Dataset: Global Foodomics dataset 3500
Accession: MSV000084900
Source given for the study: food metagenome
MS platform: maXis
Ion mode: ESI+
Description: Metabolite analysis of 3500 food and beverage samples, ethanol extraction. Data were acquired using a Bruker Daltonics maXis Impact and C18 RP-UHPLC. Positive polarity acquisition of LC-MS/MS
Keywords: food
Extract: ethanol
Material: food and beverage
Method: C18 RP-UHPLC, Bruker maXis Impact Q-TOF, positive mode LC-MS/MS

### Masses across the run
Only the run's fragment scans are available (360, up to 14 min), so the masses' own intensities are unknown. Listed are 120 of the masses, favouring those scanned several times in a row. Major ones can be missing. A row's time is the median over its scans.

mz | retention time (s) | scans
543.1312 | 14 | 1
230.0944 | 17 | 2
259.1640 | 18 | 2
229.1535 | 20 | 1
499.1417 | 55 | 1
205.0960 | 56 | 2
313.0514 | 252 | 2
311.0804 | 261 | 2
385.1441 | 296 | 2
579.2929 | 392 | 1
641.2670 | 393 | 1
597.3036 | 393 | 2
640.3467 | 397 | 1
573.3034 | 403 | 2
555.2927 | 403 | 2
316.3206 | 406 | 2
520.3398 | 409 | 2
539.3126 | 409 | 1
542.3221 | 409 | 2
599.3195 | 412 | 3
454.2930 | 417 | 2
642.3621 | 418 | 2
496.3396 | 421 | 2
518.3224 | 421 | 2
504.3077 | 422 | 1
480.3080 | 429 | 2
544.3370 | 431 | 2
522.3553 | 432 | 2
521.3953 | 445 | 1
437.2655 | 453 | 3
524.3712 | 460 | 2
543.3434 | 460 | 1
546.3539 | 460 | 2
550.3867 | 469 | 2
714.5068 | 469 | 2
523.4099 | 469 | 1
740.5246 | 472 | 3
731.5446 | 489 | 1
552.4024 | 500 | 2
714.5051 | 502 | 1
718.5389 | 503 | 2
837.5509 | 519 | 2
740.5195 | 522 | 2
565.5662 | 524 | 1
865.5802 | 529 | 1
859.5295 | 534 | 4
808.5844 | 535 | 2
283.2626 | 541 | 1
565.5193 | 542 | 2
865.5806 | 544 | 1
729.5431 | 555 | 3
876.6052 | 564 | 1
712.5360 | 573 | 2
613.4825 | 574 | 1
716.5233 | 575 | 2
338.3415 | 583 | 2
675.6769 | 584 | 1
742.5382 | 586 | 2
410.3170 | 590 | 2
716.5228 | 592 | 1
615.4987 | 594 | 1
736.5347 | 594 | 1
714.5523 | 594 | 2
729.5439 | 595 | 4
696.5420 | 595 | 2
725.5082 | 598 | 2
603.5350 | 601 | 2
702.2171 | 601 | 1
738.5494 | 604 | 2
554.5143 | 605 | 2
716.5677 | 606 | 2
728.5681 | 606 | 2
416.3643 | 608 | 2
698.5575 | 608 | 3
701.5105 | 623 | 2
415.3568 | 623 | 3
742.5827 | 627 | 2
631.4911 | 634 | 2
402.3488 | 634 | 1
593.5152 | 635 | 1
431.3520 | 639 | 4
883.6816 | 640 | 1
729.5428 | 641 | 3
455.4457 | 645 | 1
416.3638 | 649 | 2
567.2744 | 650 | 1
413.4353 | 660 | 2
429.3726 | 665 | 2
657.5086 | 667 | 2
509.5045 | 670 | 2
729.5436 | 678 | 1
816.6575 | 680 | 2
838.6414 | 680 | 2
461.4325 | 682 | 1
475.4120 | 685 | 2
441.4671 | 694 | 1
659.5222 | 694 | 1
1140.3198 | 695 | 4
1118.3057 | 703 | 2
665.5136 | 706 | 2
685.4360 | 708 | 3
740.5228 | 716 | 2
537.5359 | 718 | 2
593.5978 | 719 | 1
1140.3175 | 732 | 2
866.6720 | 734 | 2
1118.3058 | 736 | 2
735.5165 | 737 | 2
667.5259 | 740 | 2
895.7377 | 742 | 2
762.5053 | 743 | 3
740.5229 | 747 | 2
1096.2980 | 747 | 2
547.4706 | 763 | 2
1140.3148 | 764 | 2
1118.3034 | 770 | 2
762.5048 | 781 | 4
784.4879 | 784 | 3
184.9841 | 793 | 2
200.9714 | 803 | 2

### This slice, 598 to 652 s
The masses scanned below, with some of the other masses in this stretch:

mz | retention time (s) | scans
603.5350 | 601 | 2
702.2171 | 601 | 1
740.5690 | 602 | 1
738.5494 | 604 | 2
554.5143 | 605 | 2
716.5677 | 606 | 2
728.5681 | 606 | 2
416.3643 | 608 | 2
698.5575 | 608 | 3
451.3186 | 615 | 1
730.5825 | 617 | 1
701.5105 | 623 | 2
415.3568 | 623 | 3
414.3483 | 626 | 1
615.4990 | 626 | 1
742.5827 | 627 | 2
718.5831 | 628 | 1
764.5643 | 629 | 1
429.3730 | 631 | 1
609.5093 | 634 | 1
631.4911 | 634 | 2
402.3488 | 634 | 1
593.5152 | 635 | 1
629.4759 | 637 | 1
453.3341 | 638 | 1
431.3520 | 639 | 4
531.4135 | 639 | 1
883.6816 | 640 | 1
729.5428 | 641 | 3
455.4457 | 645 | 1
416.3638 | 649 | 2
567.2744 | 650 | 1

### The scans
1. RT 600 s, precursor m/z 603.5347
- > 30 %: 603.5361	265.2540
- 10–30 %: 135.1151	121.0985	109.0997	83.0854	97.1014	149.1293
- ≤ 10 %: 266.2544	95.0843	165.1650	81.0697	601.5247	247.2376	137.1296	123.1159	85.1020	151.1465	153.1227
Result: Fragments with one fitting formula: 123.1159 C9H15+, 97.1014 C7H13+, 95.0843 C7H11+, 83.0854 C6H11+, 81.0697 C6H9+. No confident formula. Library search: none.

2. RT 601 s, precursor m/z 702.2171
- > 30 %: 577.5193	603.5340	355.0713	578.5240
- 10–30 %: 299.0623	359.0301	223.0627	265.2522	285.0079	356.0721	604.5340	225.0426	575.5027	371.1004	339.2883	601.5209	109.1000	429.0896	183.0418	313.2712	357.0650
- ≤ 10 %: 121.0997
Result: Reads as siloxane background ion. A better scan would help confirm this.

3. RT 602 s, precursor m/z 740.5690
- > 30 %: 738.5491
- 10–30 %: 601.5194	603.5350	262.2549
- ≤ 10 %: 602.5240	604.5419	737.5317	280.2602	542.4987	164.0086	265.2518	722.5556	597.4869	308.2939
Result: Ion formula probably C42H78NO9+. A better scan would help confirm this.

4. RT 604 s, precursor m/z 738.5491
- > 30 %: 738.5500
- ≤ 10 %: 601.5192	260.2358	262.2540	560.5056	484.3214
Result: [M+Na]+ of HexCer 34:1;O3, C40H77NO9. Another ion of the same compound would help confirm this.
Assigned peaks:
  260.2358 C18H30N+
  601.5192 C39H69O4+
  738.5500 C40H77NNaO9+ precursor

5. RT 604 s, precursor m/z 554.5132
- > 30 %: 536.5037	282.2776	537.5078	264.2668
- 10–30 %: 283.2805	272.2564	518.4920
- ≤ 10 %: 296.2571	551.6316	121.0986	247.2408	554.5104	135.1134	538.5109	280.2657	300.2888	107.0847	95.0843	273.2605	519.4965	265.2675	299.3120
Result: Composition C34H68NO4+; not identified further. Class: Sphingolipids.
Assigned peaks:
  107.0847 C8H11+
  247.2408 C18H31+
  264.2668 C18H34N+
  272.2564 C16H34NO2+
  282.2776 C18H36NO+
  296.2571 C18H34NO2+
  300.2888 C18H38NO2+
  518.4920 C34H64NO2+ loss of 2 H2O
  536.5037 C34H66NO3+ loss of H2O
  554.5104 C34H68NO4+ precursor

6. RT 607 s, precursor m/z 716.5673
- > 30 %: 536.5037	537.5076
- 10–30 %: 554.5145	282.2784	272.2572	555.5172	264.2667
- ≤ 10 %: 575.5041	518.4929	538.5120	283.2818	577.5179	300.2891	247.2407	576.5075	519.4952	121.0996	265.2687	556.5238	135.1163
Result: Elutes with scan 4, and the two masses fit one molecule, C40H77NO9, as [M+Na]+ there and [M+H]+ here. That would make the ion C40H78NO9+.
Assigned peaks:
  264.2667 C18H34N+
  272.2572 C16H34NO2+
  282.2784 C18H36NO+
  518.4929 C34H64NO2+
  536.5037 C34H66NO3+
  554.5145 C34H68NO4+
  577.5179 C37H69O4+

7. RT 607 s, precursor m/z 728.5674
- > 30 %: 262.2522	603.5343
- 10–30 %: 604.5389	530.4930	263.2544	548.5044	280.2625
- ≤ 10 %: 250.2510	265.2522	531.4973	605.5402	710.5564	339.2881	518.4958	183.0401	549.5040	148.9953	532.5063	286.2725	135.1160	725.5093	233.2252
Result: Ion C41H78NO9+, likely [M+H]+ of C41H77NO9; structure open. Class: Sphingolipids.
Assigned peaks:
  135.1160 C10H15+
  250.2510 C17H32N+
  262.2522 C18H32N+
  265.2522 C18H33O+
  280.2625 C18H34NO+
  286.2725 C17H36NO2+
  339.2881 C21H39O3+
  530.4930 C35H64NO2+
  532.5063 C35H66NO2+
  603.5343 C39H71O4+
  710.5564 C41H76NO8+ loss of H2O

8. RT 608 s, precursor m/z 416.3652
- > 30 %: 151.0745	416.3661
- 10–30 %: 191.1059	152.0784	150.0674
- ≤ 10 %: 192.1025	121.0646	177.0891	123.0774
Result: Tentative formulas, best first: C24H51NO2P+ 0.09. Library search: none.

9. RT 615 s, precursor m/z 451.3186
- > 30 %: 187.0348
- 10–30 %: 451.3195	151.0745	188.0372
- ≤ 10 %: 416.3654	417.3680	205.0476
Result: Composition C28H44NaO3+; not identified further. Another ion of the same compound would help confirm this.
Assigned peaks:
  151.0745 C9H11O2+
  187.0348 C9H8NaO3+
  451.3195 C28H44NaO3+ precursor

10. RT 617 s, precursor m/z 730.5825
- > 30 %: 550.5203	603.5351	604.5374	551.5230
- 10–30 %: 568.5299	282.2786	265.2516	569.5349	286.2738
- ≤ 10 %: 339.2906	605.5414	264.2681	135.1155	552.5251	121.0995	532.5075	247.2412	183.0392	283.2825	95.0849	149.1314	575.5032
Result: Ion C41H80NO9+, likely [M+H]+ of C41H79NO9; structure open.
Assigned peaks:
  95.0849 C7H11+
  121.0995 C9H13+
  135.1155 C10H15+
  149.1314 C11H17+
  247.2412 C18H31+
  264.2681 C18H34N+
  265.2516 C18H33O+
  282.2786 C18H36NO+
  286.2738 C17H36NO2+
  532.5075 C35H66NO2+
  568.5299 C35H70NO4+

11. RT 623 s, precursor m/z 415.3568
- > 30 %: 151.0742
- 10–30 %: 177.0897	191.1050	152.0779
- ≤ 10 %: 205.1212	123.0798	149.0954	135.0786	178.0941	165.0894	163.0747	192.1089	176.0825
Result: Ion formula probably C28H47O2+. Class: Prenol lipids.
Chance of each structure for C28H46O2 [M+H]+:
  CC(C)=CCCC(C)CCCC(C)CCCC1(C)CCc2cc(O)c(C)c(C)c2O1 0.28
  CC(C)=CCCC(C)CCCC(C)CCCC1(C)CCc2c(C)c(O)cc(C)c2O1 0.13
  other 0.59
Assigned peaks:
  123.0798 C8H11O+
  149.0954 C10H13O+
  151.0742 C9H11O2+
  177.0897 C11H13O2+
  191.1050 C12H15O2+
  205.1212 C13H17O2+

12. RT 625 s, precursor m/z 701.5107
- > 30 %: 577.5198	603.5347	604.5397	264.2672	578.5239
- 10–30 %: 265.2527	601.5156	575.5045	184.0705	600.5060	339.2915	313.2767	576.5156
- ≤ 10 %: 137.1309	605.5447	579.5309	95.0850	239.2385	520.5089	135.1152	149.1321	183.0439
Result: Composition C39H74O8P+; not identified further. Class: Glycerophospholipids. A better scan would help confirm this.
Assigned peaks:
  95.0850 C7H11+
  135.1152 C10H15+
  137.1309 C10H17+
  149.1321 C11H17+
  183.0439 C12H7O2+
  265.2527 C18H33O+
  579.5309 C37H71O4+
  600.5060 C39H68O4+•
  601.5156 C39H69O4+
  603.5347 C39H71O4+ loss of H3PO4
  604.5397 C39H72O4+•

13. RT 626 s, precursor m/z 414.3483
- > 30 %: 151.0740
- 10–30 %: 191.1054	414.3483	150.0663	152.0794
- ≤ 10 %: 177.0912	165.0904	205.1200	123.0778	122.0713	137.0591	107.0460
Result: Tentative formulas, best first: C26H44N3O+ 0.20. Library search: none.

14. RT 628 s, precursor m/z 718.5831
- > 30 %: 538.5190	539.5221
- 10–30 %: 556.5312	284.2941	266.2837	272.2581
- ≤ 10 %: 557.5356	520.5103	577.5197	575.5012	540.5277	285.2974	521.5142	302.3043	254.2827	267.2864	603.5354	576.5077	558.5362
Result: Tentatively the lipid HexCer 34:0;O3 (C40H79NO9, [M+H]+).
Assigned peaks:
  266.2837 C18H36N+
  272.2581 C16H34NO2+
  284.2941 C18H38NO+
  538.5190 C34H68NO3+
  575.5012 C37H67O4+

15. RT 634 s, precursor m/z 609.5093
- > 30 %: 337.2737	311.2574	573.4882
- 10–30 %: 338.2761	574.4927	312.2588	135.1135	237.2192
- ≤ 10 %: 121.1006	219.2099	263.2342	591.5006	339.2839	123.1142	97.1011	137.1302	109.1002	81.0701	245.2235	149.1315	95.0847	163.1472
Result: Fragments with one fitting formula: 149.1315 C11H17+, 121.1006 C9H13+, 109.1002 C8H13+, 97.1011 C7H13+, 81.0701 C6H9+. Tentative formulas, best first: C38H65N4O2+ 0.15. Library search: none.

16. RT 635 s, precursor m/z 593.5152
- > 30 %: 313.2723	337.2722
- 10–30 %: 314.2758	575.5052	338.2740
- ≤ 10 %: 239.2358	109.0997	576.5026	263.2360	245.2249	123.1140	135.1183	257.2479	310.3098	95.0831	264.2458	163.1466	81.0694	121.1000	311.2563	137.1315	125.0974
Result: Ion formula probably C37H69O5+.
Assigned peaks:
  81.0694 C6H9+
  109.0997 C8H13+
  163.1466 C12H19+
  239.2358 C16H31O+
  245.2249 C18H29+
  263.2360 C18H31O+
  313.2723 C19H37O3+
  337.2722 C21H37O3+

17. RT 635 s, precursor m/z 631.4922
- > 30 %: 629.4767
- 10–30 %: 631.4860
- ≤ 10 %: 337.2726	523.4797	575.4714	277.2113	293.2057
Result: Composition C37H68NaO6+; not identified further. A better scan would help confirm this.

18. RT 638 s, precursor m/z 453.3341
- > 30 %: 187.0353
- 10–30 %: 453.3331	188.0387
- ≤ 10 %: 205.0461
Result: Ion formula probably C28H46NaO3+.
Chance of each structure for C28H46O3 [M+Na]+:
  Cc1c(O)cc2c(c1C=O)OC(C)(CCCC(C)CCCC(C)CCCC(C)C)CC2 0.11
  Cc1cc(O)c(C=O)c2c1OC(C)(CCCC(C)CCCC(C)CCCC(C)C)CC2 0.10
  CC(=O)c1c(O)ccc2c1OC(C)(CCCC(C)CCCC(C)CCCC(C)C)CC2 0.06
  CC(=O)c1cc2c(cc1O)OC(C)(CCCC(C)CCCC(C)CCCC(C)C)CC2 0.04
  other 0.69
Assigned peaks:
  187.0353 C9H8NaO3+
  453.3331 C28H46NaO3+ precursor

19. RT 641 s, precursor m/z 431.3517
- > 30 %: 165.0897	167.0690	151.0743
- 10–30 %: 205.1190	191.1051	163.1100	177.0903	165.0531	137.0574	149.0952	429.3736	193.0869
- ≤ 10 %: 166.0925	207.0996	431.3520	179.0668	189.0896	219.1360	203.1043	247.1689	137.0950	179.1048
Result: Ion formula probably C28H47O3+. A better scan would help confirm this.
Chance of each structure for C28H46O3 [M+H]+:
  CC1=C(C)C2=C(CCC(C)(CCCC(C)CCCC(C)CCCC(C)C)O2)C(=O)C1=O 0.07
  CC(=CCC1=C(O)C(C)=C(C)C(=O)C1=O)CCCC(C)CCCC(C)CCCC(C)C 0.04
  Cc1c(O)cc2c(c1C)OC(C)(CCCC(C)CCCC(C)CCCC(C)C)CC2=O 0.03
  other 0.86
Assigned peaks:
  137.0950 C9H13O+
  149.0952 C10H13O+
  151.0743 C9H11O2+
  163.1100 C11H15O+
  165.0531 C9H9O3+
  165.0897 C10H13O2+
  167.0690 C9H11O3+
  177.0903 C11H13O2+
  179.1048 C11H15O2+
  189.0896 C12H13O2+
  191.1051 C12H15O2+
  203.1043 C13H15O2+
  207.0996 C12H15O3+
  219.1360 C14H19O2+
  247.1689 C16H23O2+
  431.3520 C28H47O3+ precursor

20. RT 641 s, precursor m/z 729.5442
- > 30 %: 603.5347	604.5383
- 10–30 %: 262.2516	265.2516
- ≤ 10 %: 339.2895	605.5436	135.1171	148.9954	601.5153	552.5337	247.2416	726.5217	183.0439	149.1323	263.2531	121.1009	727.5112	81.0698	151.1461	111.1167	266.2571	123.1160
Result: Tentatively CCCCCCCCC=CCCCCCCCC(=O)OCC(COP(=O)(O)OCC)OC(=O)CCCCCCCC=CCCCCCCCC or a related isomer (C41H77O8P, [M+H]+). Class: Glycerophospholipids.
Assigned peaks:
  135.1171 C10H15+
  265.2516 C18H33O+
  339.2895 C21H39O3+
  601.5153 C39H69O4+
  603.5347 C39H71O4+

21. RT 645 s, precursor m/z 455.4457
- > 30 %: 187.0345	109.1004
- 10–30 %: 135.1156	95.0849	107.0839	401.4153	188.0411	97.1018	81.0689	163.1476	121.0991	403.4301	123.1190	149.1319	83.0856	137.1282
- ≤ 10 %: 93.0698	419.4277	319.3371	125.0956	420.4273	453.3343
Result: Ion formula probably C29H59O3+.

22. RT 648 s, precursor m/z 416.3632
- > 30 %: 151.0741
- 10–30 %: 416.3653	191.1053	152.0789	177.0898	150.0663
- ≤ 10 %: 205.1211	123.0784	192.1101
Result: Tentative formulas, best first: C26H46N3O+ 0.47. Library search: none.

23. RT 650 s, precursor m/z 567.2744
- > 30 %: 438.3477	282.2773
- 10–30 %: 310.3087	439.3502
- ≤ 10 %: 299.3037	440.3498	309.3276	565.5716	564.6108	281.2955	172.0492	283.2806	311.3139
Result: Ion formula probably C23H40N6NaO9+. This spectrum alone may not be enough to confirm it. Much of the strong signal is not assigned to this ion.

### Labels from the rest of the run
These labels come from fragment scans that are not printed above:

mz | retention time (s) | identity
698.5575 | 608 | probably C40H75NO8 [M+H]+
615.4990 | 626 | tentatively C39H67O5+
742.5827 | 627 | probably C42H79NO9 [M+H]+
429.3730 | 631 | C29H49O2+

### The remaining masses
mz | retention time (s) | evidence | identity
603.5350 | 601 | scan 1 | unknown
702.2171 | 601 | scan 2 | probably a siloxane background ion
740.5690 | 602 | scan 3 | tentatively C42H78NO9+
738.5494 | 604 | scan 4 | likely HexCer 34:1;O3, C40H77NO9 [M+Na]+
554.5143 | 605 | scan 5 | C34H68NO4+
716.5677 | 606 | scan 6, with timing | probably [M+H]+ of the molecule that gives 738.5494 (likely HexCer 34:1;O3)
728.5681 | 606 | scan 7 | probably C41H77NO9 [M+H]+
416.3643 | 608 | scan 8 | unknown
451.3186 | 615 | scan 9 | probably C28H44NaO3+
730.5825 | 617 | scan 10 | probably C41H79NO9 [M+H]+
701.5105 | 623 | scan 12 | probably C39H74O8P+
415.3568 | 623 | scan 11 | tentatively C28H47O2+
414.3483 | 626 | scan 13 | unknown
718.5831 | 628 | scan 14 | tentatively HexCer 34:0;O3, C40H79NO9 [M+H]+
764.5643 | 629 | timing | probably [M+Na]+ of the molecule that gives 742.5827 (C42H79NO9)
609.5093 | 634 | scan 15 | unknown
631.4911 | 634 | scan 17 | probably C37H68NaO6+
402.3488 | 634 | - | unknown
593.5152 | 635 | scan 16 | tentatively C37H69O5+
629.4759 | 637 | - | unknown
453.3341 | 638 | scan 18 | tentatively C28H46NaO3+
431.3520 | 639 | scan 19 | tentatively C28H47O3+
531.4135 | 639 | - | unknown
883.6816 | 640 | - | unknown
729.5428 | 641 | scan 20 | tentatively CCCCCCCCC=CCCCCCCCC(=O)OCC(COP(=O)(O)OCC)OC(=O)CCCCCCCC=CCCCCCCCC or an isomer, C41H77O8P [M+H]+
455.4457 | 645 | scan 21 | tentatively C29H59O3+
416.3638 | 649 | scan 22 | unknown
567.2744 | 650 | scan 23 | tentatively C23H40N6NaO9+ (the spectrum may be mixed)

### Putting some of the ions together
- At 604 s, 2 masses probably come from one molecule, likely HexCer 34:1;O3 (C40H77NO9): 738.5494 [M+Na]+ and 716.5677 [M+H]+.
- At 627 s, 2 masses probably come from one molecule, C42H79NO9: 742.5827 [M+H]+ and 764.5643 [M+Na]+.